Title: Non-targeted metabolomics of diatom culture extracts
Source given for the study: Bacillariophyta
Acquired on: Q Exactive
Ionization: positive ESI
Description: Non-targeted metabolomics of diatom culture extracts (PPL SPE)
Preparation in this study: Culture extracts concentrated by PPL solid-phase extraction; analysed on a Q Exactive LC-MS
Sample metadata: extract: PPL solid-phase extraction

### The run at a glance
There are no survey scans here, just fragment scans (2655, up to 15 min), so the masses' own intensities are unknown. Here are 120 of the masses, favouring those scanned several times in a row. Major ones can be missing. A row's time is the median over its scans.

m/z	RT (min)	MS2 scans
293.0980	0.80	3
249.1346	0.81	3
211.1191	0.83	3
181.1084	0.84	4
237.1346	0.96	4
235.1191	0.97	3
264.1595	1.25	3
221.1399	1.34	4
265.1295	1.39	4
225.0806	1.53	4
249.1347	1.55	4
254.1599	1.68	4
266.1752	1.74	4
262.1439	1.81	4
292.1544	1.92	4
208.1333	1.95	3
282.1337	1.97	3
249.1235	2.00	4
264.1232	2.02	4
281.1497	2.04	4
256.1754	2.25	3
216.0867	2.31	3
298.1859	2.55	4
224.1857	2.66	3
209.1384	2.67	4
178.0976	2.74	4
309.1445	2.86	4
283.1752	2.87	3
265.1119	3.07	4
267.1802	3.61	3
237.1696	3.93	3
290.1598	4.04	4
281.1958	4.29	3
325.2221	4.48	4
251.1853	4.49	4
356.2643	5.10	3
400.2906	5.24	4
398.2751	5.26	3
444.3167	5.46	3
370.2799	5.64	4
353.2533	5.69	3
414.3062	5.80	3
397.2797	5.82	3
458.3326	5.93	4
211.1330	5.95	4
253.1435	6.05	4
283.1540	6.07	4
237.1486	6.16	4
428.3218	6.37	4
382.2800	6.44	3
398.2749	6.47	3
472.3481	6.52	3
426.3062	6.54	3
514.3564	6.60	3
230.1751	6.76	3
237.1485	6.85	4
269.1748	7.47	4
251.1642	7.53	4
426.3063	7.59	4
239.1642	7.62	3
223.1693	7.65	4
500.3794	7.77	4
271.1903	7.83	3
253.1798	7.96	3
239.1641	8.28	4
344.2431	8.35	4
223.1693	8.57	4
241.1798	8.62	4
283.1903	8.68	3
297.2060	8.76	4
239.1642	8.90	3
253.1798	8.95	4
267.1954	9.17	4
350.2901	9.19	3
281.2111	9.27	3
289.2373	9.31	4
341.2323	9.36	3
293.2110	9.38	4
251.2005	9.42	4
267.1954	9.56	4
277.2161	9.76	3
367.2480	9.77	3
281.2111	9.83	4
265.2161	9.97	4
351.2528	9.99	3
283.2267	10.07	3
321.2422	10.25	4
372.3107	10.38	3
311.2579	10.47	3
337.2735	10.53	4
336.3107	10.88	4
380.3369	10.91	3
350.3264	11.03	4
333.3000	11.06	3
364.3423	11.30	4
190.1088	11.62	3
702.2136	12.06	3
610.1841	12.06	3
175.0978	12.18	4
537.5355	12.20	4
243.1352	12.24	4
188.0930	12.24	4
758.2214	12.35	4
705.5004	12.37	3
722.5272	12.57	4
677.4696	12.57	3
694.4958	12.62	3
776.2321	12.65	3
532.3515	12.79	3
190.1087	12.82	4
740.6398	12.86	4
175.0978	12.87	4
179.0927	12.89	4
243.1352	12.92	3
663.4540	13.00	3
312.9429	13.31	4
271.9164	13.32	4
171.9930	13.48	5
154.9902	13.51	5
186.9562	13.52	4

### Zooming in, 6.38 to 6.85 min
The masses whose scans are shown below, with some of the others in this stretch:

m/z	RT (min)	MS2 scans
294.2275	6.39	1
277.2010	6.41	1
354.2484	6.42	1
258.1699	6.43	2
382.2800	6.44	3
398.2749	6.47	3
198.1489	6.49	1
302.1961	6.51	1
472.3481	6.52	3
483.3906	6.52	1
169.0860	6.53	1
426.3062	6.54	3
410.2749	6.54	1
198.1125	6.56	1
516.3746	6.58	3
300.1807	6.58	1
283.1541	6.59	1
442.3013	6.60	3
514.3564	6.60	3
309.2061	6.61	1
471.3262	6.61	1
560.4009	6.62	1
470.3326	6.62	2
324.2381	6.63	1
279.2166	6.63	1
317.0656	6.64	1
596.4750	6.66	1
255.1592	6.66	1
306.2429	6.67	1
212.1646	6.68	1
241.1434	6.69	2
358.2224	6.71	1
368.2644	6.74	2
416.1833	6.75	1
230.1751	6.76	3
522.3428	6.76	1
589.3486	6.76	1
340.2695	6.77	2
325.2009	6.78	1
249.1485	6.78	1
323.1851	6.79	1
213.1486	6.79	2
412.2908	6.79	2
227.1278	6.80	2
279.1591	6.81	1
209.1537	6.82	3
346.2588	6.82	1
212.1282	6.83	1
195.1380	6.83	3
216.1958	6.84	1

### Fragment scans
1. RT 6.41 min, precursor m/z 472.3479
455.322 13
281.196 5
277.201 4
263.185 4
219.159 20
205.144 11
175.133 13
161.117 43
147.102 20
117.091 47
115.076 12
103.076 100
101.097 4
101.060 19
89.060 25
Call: Likely formula C22H46O9 ([M+NH4]+, ion C22H50NO9+). Likely class: Organooxygen compounds.
Fragment ions:
455.322 = C22H47O9+ loss of NH3
281.196 = C13H29O6+ loss of C9H21NO3
219.159 = C11H23O4+
205.144 = C10H21O4+
175.133 = C9H19O3+
161.117 = C8H17O3+
147.102 = C7H15O3+
117.091 = C6H13O2+
115.076 = C6H11O2+
103.076 = C5H11O2+
101.097 = C6H13O+
101.060 = C5H9O2+
89.060 = C4H9O2+

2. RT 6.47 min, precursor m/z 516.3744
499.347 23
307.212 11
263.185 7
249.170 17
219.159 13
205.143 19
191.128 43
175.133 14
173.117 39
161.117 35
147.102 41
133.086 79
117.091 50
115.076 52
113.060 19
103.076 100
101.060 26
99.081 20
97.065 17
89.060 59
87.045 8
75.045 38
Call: Likely formula C24H50O10 ([M+NH4]+, ion C24H54NO10+). Likely class: Organooxygen compounds.
Fragment ions:
499.347 = C24H51O10+ loss of NH3
263.185 = C13H27O5+
249.170 = C12H25O5+
219.159 = C11H23O4+
205.143 = C10H21O4+
191.128 = C9H19O4+
175.133 = C9H19O3+
173.117 = C9H17O3+
161.117 = C8H17O3+
147.102 = C7H15O3+
133.086 = C6H13O3+
117.091 = C6H13O2+
115.076 = C6H11O2+
113.060 = C6H9O2+
103.076 = C5H11O2+
101.060 = C5H9O2+
99.081 = C6H11O+
97.065 = C6H9O+
89.060 = C4H9O2+
87.045 = C4H7O2+
75.045 = C3H7O2+

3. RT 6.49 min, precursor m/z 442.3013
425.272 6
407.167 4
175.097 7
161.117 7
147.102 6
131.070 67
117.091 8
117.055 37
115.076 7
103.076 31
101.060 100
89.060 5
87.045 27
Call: Likely formula C20H40O9 ([M+NH4]+, ion C20H44NO9+).
Fragment ions:
175.097 = C8H15O4+
161.117 = C8H17O3+
147.102 = C7H15O3+
131.070 = C6H11O3+
117.091 = C6H13O2+
117.055 = C5H9O3+
115.076 = C6H11O2+
103.076 = C5H11O2+
101.060 = C5H9O2+
89.060 = C4H9O2+
87.045 = C4H7O2+

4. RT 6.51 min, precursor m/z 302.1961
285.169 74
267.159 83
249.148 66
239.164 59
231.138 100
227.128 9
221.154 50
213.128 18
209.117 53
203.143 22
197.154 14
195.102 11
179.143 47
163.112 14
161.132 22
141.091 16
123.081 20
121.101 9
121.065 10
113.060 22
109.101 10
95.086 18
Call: Likely formula C15H24O5 ([M+NH4]+, ion C15H28NO5+).
Fragment ions:
285.169 = C15H25O5+ loss of NH3
267.159 = C15H23O4+ loss of H2O + NH3
249.148 = C15H21O3+ loss of 2 H2O + NH3
239.164 = C14H23O3+ loss of CH5NO2
231.138 = C15H19O2+
227.128 = C12H19O4+ loss of C3H9NO
221.154 = C14H21O2+
213.128 = C15H17O+
209.117 = C12H17O3+
203.143 = C14H19O+
197.154 = C12H21O2+ loss of C3H7NO3
179.143 = C12H19O+ loss of C3H9NO4
163.112 = C11H15O+
161.132 = C12H17+
141.091 = C8H13O2+ loss of C7H15NO3
121.065 = C8H9O+
113.060 = C6H9O2+ loss of C9H19NO3
109.101 = C8H13+ loss of C7H15NO5
95.086 = C7H11+

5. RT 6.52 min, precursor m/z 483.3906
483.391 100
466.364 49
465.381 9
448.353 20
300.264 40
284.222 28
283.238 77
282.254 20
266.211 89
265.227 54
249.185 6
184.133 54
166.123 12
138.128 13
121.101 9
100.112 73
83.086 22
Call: Likely formula C26H50N4O4 ([M+H]+, ion C26H51N4O4+).
Fragment ions:
483.391 = C26H51N4O4+ precursor
466.364 = C26H48N3O4+ loss of NH3
465.381 = C26H49N4O3+ loss of H2O
448.353 = C26H46N3O3+ loss of H2O + NH3
300.264 = C16H34N3O2+ loss of C10H17NO2
284.222 = C16H30NO3+ loss of C10H21N3O
283.238 = C16H31N2O2+
282.254 = C16H32N3O+
266.211 = C16H28NO2+
265.227 = C16H29N2O+
249.185 = C16H25O2+
184.133 = C10H18NO2+
166.123 = C10H16NO+
138.128 = C9H16N+
100.112 = C6H14N+
83.086 = C6H11+
Ranked candidates for C26H50N4O4 [M+H]+:
NC(=O)CCCCCCCCC(=O)NCCCCCCNC(=O)CCCCCCCCC(N)=O (in silico) 0.10
something else 0.90

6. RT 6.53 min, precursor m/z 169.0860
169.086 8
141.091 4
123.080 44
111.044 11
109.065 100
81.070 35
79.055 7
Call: Likely formula C9H12O3 ([M+H]+, ion C9H13O3+).
Fragment ions:
169.086 = C9H13O3+ precursor
141.091 = C8H13O2+ loss of CO
111.044 = C6H7O2+ loss of C3H6O
109.065 = C7H9O+ loss of C2H4O2
81.070 = C6H9+ loss of C3H4O3
79.055 = C6H7+ loss of C3H6O3
Ranked candidates for C9H12O3 [M+H]+:
3-methyl-2-(3-oxobutyl)-2H-furan-5-one, CC(=O)CCC1OC(=O)C=C1C 0.23
3,5-dimethyl-5-(2-oxopropyl)furan-2-one, CC(=O)CC1(C)C=C(C)C(=O)O1 0.10
CC(=O)CCC1=C(C)COC1=O (in silico) 0.05
something else 0.62

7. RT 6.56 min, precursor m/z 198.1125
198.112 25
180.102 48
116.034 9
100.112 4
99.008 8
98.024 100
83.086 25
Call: Likely formula C10H15NO3 ([M+H]+, ion C10H16NO3+).
Fragment ions:
198.112 = C10H16NO3+ precursor
180.102 = C10H14NO2+ loss of H2O
116.034 = C4H6NO3+ loss of C6H10
100.112 = C6H14N+ loss of C4H2O3
99.008 = C4H3O3+ loss of C6H13N
98.024 = C4H4NO2+ loss of C6H12O
83.086 = C6H11+ loss of C4H5NO3
Ranked candidates for C10H15NO3 [M+H]+:
4-(cyclohexylamino)-4-oxobut-2-enoic acid, O=C(O)C=CC(=O)NC1CCCCC1 0.17
something else 0.83

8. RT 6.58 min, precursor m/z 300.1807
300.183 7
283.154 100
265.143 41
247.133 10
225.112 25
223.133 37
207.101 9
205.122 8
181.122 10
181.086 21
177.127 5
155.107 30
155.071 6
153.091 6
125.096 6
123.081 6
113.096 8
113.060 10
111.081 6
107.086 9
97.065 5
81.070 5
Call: Likely formula C15H22O5 ([M+NH4]+, ion C15H26NO5+).
Fragment ions:
300.183 = C15H26NO5+ precursor
283.154 = C15H23O5+ loss of NH3
265.143 = C15H21O4+ loss of H2O + NH3
247.133 = C15H19O3+ loss of 2 H2O + NH3
225.112 = C12H17O4+ loss of C3H9NO
223.133 = C13H19O3+ loss of C2H7NO2
207.101 = C12H15O3+
205.122 = C13H17O2+
181.122 = C11H17O2+ loss of C4H9NO3
181.086 = C10H13O3+ loss of C5H13NO2
177.127 = C12H17O+ loss of C3H9NO4
155.107 = C9H15O2+ loss of C6H11NO3
155.071 = C8H11O3+ loss of C7H15NO2
153.091 = C9H13O2+ loss of C6H13NO3
125.096 = C8H13O+ loss of C7H13NO4
113.096 = C7H13O+ loss of C8H13NO4
113.060 = C6H9O2+ loss of C9H17NO3
111.081 = C7H11O+ loss of C8H15NO4
107.086 = C8H11+ loss of C7H15NO5
97.065 = C6H9O+
81.070 = C6H9+

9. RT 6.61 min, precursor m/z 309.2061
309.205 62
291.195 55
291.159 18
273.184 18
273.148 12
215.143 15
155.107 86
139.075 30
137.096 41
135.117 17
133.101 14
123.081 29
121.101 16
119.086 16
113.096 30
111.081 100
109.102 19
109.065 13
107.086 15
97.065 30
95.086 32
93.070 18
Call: Composition C18H29O4+; not identified further.
Fragment ions:
309.205 = C18H29O4+ precursor
215.143 = C15H19O+
155.107 = C9H15O2+ loss of C9H14O2
139.075 = C8H11O2+ loss of C10H18O2
137.096 = C9H13O+ loss of C9H16O3
135.117 = C10H15+ loss of C8H14O4
133.101 = C10H13+ loss of C8H16O4
119.086 = C9H11+ loss of C9H18O4
113.096 = C7H13O+ loss of C11H16O3
111.081 = C7H11O+ loss of C11H18O3
109.102 = C8H13+
109.065 = C7H9O+
107.086 = C8H11+
97.065 = C6H9O+
95.086 = C7H11+
93.070 = C7H9+

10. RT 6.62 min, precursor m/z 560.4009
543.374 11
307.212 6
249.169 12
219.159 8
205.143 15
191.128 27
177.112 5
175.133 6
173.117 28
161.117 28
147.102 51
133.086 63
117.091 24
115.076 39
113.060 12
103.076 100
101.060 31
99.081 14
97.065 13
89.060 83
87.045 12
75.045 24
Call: Likely formula C26H54O11 ([M+NH4]+, ion C26H58NO11+). Likely class: Organooxygen compounds.
Fragment ions:
543.374 = C26H55O11+ loss of NH3
307.212 = C15H31O6+
249.169 = C12H25O5+
219.159 = C11H23O4+
205.143 = C10H21O4+
191.128 = C9H19O4+
177.112 = C8H17O4+
175.133 = C9H19O3+
173.117 = C9H17O3+
161.117 = C8H17O3+
147.102 = C7H15O3+
133.086 = C6H13O3+
117.091 = C6H13O2+
115.076 = C6H11O2+
113.060 = C6H9O2+
103.076 = C5H11O2+
101.060 = C5H9O2+
99.081 = C6H11O+
97.065 = C6H9O+
89.060 = C4H9O2+
87.045 = C4H7O2+
75.045 = C3H7O2+

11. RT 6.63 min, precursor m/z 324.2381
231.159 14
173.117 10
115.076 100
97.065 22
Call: Likely formula C15H30O6 ([M+NH4]+, ion C15H34NO6+).
Fragment ions:
231.159 = C12H23O4+
173.117 = C9H17O3+
115.076 = C6H11O2+
97.065 = C6H9O+

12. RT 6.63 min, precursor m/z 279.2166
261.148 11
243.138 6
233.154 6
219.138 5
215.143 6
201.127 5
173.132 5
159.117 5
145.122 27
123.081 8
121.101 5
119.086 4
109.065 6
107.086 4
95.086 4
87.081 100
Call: Likely formula C14H30O5 ([M+H]+, ion C14H31O5+).
Fragment ions:
145.122 = C8H17O2+ loss of C6H14O3
119.086 = C9H11+
109.065 = C7H9O+
107.086 = C8H11+
95.086 = C7H11+
87.081 = C5H11O+ loss of C9H20O4
Ranked candidates for C14H30O5 [M+H]+:
CCOCC(C)OCC(C)OCC(C)OCC(C)O 0.12
2-[2-[2-(2-ethoxypropoxy)propoxy]propoxy]propan-1-ol, CCOC(C)COC(C)COC(C)COC(C)CO 0.10
something else 0.78

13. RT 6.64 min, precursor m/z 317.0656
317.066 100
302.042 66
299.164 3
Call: Composition C16H13O7+; not identified further.
Fragment ions:
317.066 = C16H13O7+ precursor
302.042 = C15H10O7+•

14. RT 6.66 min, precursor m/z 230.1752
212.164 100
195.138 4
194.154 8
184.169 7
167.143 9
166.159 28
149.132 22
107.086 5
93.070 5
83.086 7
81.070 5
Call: Likely formula C12H23NO3 ([M+H]+, ion C12H24NO3+). Likely class: Fatty Acyls.
Fragment ions:
212.164 = C12H22NO2+ loss of H2O
195.138 = C12H19O2+ loss of H2O + NH3
194.154 = C12H20NO+ loss of 2 H2O
184.169 = C11H22NO+ loss of CH2O2
167.143 = C11H19O+ loss of CH5NO2
166.159 = C11H20N+ loss of CH2O2 + H2O
149.132 = C11H17+
107.086 = C8H11+
93.070 = C7H9+
83.086 = C6H11+ loss of C6H13NO3
81.070 = C6H9+ loss of C6H15NO3
Ranked candidates for C12H23NO3 [M+H]+:
12-amino-12-oxododecanoic acid, NC(=O)CCCCCCCCCCC(=O)O (in silico) 0.21
something else 0.79

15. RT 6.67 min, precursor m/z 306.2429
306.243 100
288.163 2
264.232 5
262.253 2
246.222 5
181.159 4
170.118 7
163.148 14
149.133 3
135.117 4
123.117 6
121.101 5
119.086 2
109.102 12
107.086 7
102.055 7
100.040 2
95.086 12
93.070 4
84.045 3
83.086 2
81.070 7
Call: Composition C19H32NO2+; not identified further.
Fragment ions:
306.243 = C19H32NO2+ precursor
264.232 = C17H30NO+ loss of C2H2O
262.253 = C18H32N+ loss of CO2
246.222 = C17H28N+ loss of C2H4O2
181.159 = C12H21O+ loss of C7H11NO
170.118 = C9H16NO2+ loss of C10H16
163.148 = C12H19+ loss of C7H13NO2
149.133 = C11H17+ loss of C8H15NO2
135.117 = C10H15+ loss of C9H17NO2
123.117 = C9H15+ loss of C10H17NO2
119.086 = C9H11+ loss of C10H21NO2
109.102 = C8H13+ loss of C11H19NO2
107.086 = C8H11+ loss of C11H21NO2
102.055 = C4H8NO2+
100.040 = C4H6NO2+
95.086 = C7H11+
93.070 = C7H9+
84.045 = C4H6NO+
83.086 = C6H11+
81.070 = C6H9+

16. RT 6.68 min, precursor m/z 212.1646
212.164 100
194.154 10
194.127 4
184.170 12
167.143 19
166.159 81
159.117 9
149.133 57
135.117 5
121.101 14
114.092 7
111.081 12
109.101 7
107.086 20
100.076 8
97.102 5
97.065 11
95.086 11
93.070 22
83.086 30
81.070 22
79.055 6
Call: Appears at about the same time as scan 14, and together they fit one molecule, C12H23NO3, as [M+H]+ there and [M+H-H2O]+ here. So this ion is probably C12H22NO2+.
Fragment ions:
212.164 = C12H22NO2+ precursor
194.154 = C12H20NO+ loss of H2O
184.170 = C11H22NO+ loss of CO
167.143 = C11H19O+ loss of CH3NO
166.159 = C11H20N+ loss of CH2O2
159.117 = C12H15+ loss of 2 H2O + NH3
149.133 = C11H17+ loss of CH5NO2
135.117 = C10H15+ loss of C2H7NO2
114.092 = C6H12NO+ loss of C6H10O
111.081 = C7H11O+ loss of C5H11NO
109.101 = C8H13+ loss of C4H9NO2
107.086 = C8H11+ loss of C4H11NO2
100.076 = C5H10NO+ loss of C7H12O
97.102 = C7H13+ loss of C5H9NO2
97.065 = C6H9O+ loss of C6H13NO
95.086 = C7H11+ loss of C5H11NO2
93.070 = C7H9+ loss of C5H13NO2
83.086 = C6H11+ loss of C6H11NO2
81.070 = C6H9+ loss of C6H13NO2
79.055 = C6H7+ loss of C6H15NO2

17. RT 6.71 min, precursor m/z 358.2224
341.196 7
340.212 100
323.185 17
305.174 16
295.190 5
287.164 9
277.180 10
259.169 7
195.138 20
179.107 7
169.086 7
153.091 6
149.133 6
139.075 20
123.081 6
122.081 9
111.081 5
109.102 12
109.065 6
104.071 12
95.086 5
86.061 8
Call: Composition C18H32NO6+; not identified further.
Fragment ions:
341.196 = C18H29O6+ loss of NH3
340.212 = C18H30NO5+ loss of H2O
323.185 = C18H27O5+ loss of H2O + NH3
295.190 = C17H27O4+ loss of CH5NO2
287.164 = C18H23O3+
277.180 = C17H25O3+
259.169 = C17H23O2+
195.138 = C12H19O2+ loss of C6H13NO4
179.107 = C11H15O2+ loss of C7H17NO4
169.086 = C9H13O3+ loss of C9H19NO3
153.091 = C9H13O2+
149.133 = C11H17+
139.075 = C8H11O2+
111.081 = C7H11O+
109.102 = C8H13+
109.065 = C7H9O+
95.086 = C7H11+

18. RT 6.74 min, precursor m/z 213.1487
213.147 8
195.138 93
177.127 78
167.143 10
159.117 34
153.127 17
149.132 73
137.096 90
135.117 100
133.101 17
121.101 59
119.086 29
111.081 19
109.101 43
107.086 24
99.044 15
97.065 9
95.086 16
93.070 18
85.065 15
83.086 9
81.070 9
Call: Elutes with scan 14, and together they fit one molecule, C12H23NO3, as [M+H]+ there and [M+H-NH3]+ here. That would make the ion C12H21O3+.
Fragment ions:
213.147 = C12H21O3+ precursor
195.138 = C12H19O2+ loss of H2O
177.127 = C12H17O+ loss of 2 H2O
167.143 = C11H19O+ loss of CH2O2
159.117 = C12H15+ loss of 3 H2O
153.127 = C10H17O+ loss of C2H4O2
149.132 = C11H17+ loss of CH2O2 + H2O
137.096 = C9H13O+ loss of C3H8O2
135.117 = C10H15+ loss of C2H6O3
133.101 = C10H13+
119.086 = C9H11+
111.081 = C7H11O+ loss of C5H10O2
109.101 = C8H13+ loss of C4H8O3
107.086 = C8H11+ loss of C4H10O3
99.044 = C5H7O2+ loss of C7H14O
95.086 = C7H11+ loss of C5H10O3
93.070 = C7H9+ loss of C5H12O3
81.070 = C6H9+ loss of C6H12O3

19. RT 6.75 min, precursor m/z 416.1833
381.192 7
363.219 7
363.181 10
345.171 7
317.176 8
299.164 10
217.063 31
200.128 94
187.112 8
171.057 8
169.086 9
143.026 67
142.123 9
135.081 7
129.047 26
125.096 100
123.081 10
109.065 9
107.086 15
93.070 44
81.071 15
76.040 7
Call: Ranked ion formulas (unconfirmed): C19H31NO7P+, score 0.17. Fragments with one fitting formula: 169.086 C9H13O3+, 142.123 C8H16NO+, 135.081 C9H11O+, 125.096 C8H13O+, 109.065 C7H9O+, 107.086 C8H11+, 93.070 C7H9+, 81.071 C6H9+, 76.040 C2H6NO2+.

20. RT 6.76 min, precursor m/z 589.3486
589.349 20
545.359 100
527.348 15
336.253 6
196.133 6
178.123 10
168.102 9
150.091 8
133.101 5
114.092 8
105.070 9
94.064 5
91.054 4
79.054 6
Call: Ion formula probably C32H49N2O8+.
Fragment ions:
589.349 = C32H49N2O8+ precursor
545.359 = C31H49N2O6+ loss of CO2
527.348 = C31H47N2O5+ loss of CH2O3
336.253 = C20H34NO3+
196.133 = C11H18NO2+
178.123 = C11H16NO+
168.102 = C9H14NO2+
150.091 = C9H12NO+
133.101 = C10H13+
114.092 = C6H12NO+
105.070 = C8H9+
94.064 = C6H8N+
91.054 = C7H7+
79.054 = C6H7+

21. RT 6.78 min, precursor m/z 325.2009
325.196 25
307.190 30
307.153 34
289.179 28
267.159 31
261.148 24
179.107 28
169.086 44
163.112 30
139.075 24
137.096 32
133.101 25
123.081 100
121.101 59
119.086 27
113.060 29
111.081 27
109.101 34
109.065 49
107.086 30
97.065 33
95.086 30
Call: Composition C18H29O5+; not identified further.
Fragment ions:
267.159 = C15H23O4+ loss of C3H6O
261.148 = C16H21O3+
179.107 = C11H15O2+ loss of C7H14O3
169.086 = C9H13O3+ loss of C9H16O2
163.112 = C11H15O+ loss of C7H14O4
139.075 = C8H11O2+ loss of C10H18O3
137.096 = C9H13O+ loss of C9H16O4
133.101 = C10H13+ loss of C8H16O5
119.086 = C9H11+
113.060 = C6H9O2+
111.081 = C7H11O+
109.101 = C8H13+
109.065 = C7H9O+
107.086 = C8H11+
97.065 = C6H9O+
95.086 = C7H11+

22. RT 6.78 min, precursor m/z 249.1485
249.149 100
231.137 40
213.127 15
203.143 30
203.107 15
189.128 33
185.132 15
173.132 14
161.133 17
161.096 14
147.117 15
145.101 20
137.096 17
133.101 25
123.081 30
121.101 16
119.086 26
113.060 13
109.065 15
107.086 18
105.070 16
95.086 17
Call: Composition C15H21O3+; not identified further. Likely class: Prenol lipids.
Fragment ions:
249.149 = C15H21O3+ precursor
231.137 = C15H19O2+ loss of H2O
213.127 = C15H17O+ loss of 2 H2O
203.143 = C14H19O+ loss of CH2O2
203.107 = C13H15O2+ loss of C2H6O
189.128 = C13H17O+ loss of C2H4O2
185.132 = C14H17+ loss of CH2O2 + H2O
173.132 = C13H17+ loss of C2H4O3
161.133 = C12H17+ loss of C3H4O3
161.096 = C11H13O+ loss of C4H8O2
147.117 = C11H15+ loss of C4H6O3
145.101 = C11H13+ loss of C4H8O3
137.096 = C9H13O+ loss of C6H8O2
133.101 = C10H13+ loss of C5H8O3
119.086 = C9H11+ loss of C6H10O3
113.060 = C6H9O2+ loss of C9H12O
109.065 = C7H9O+ loss of C8H12O2
107.086 = C8H11+ loss of C7H10O3
105.070 = C8H9+ loss of C7H12O3
95.086 = C7H11+ loss of C8H10O3

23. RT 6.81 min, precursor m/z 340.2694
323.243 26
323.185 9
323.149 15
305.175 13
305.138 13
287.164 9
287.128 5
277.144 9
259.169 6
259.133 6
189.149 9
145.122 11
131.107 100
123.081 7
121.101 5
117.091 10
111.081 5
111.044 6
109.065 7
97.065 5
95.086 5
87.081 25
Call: Likely formula C16H34O6 ([M+NH4]+, ion C16H38NO6+). Likely class: Organooxygen compounds.
Fragment ions:
323.243 = C16H35O6+ loss of NH3
145.122 = C8H17O2+
131.107 = C7H15O2+
117.091 = C6H13O2+
111.081 = C7H11O+
111.044 = C6H7O2+
109.065 = C7H9O+
97.065 = C6H9O+
95.086 = C7H11+
87.081 = C5H11O+
Ranked candidates for C16H34O6 [M+NH4]+:
CCCOCCOCCOCCCOCCOCCOCC 0.12
CCCOCCOCCOCCOCCOCCOCCC 0.04
something else 0.84

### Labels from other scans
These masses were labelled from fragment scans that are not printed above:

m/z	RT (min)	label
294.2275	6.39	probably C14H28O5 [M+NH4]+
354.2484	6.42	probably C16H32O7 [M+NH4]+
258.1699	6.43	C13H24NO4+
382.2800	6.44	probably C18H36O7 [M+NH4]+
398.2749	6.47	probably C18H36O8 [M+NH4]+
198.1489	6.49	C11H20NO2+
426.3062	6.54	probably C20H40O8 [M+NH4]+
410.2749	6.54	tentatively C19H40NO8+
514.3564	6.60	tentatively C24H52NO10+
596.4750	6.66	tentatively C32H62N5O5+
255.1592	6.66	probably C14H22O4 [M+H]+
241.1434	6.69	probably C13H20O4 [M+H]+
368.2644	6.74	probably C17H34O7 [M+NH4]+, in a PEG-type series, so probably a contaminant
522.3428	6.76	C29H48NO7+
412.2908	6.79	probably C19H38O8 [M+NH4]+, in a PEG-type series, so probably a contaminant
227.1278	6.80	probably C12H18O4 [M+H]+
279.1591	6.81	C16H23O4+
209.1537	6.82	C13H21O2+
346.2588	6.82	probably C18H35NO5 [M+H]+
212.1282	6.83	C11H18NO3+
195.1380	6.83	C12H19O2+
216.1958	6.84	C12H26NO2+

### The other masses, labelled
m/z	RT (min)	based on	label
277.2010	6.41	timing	probably [M+H]+ of the molecule that gives 294.2275 (C14H28O5)
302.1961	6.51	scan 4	probably C15H24O5 [M+NH4]+
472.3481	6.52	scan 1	probably C22H46O9 [M+NH4]+
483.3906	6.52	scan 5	probably C26H50N4O4 [M+H]+
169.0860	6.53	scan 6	probably C9H12O3 [M+H]+
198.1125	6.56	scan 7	probably C10H15NO3 [M+H]+
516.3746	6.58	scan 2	probably C24H50O10 [M+NH4]+
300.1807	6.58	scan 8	probably C15H22O5 [M+NH4]+
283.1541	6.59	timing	probably [M+H]+ of the molecule that gives 300.1807 (C15H22O5)
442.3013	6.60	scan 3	probably C20H40O9 [M+NH4]+
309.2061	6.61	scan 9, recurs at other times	C18H29O4+ (perhaps background, or a peak's tail)
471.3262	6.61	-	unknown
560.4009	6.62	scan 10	probably C26H54O11 [M+NH4]+
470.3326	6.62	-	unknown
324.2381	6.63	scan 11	probably C15H30O6 [M+NH4]+, in a PEG-type series, so probably a contaminant
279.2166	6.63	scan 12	probably C14H30O5 [M+H]+
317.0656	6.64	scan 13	C16H13O7+
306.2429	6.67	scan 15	C19H32NO2+
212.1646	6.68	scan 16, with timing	probably [M+H-H2O]+ of the molecule that gives 230.1751 (C12H23NO3)
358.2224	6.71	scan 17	C18H32NO6+
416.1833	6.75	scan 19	unknown
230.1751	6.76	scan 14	probably C12H23NO3 [M+H]+
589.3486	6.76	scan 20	tentatively C32H49N2O8+
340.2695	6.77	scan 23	probably C16H34O6 [M+NH4]+
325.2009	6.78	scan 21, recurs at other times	C18H29O5+ (perhaps background, or a peak's tail)
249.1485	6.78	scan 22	C15H21O3+
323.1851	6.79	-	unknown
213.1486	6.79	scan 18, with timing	probably [M+H-NH3]+ of the molecule that gives 230.1751 (C12H23NO3)

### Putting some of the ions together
- At 6.39 min, 2 masses probably come from one molecule, C14H28O5: 294.2275 [M+NH4]+ and 277.2010 [M+H]+.
- At 6.58 min, 2 masses probably come from one molecule, C15H22O5: 300.1807 [M+NH4]+ and 283.1541 [M+H]+.
- At 6.76 min, 3 masses probably come from one molecule, C12H23NO3: 230.1751 [M+H]+, 212.1646 [M+H-H2O]+ and 213.1486 [M+H-NH3]+.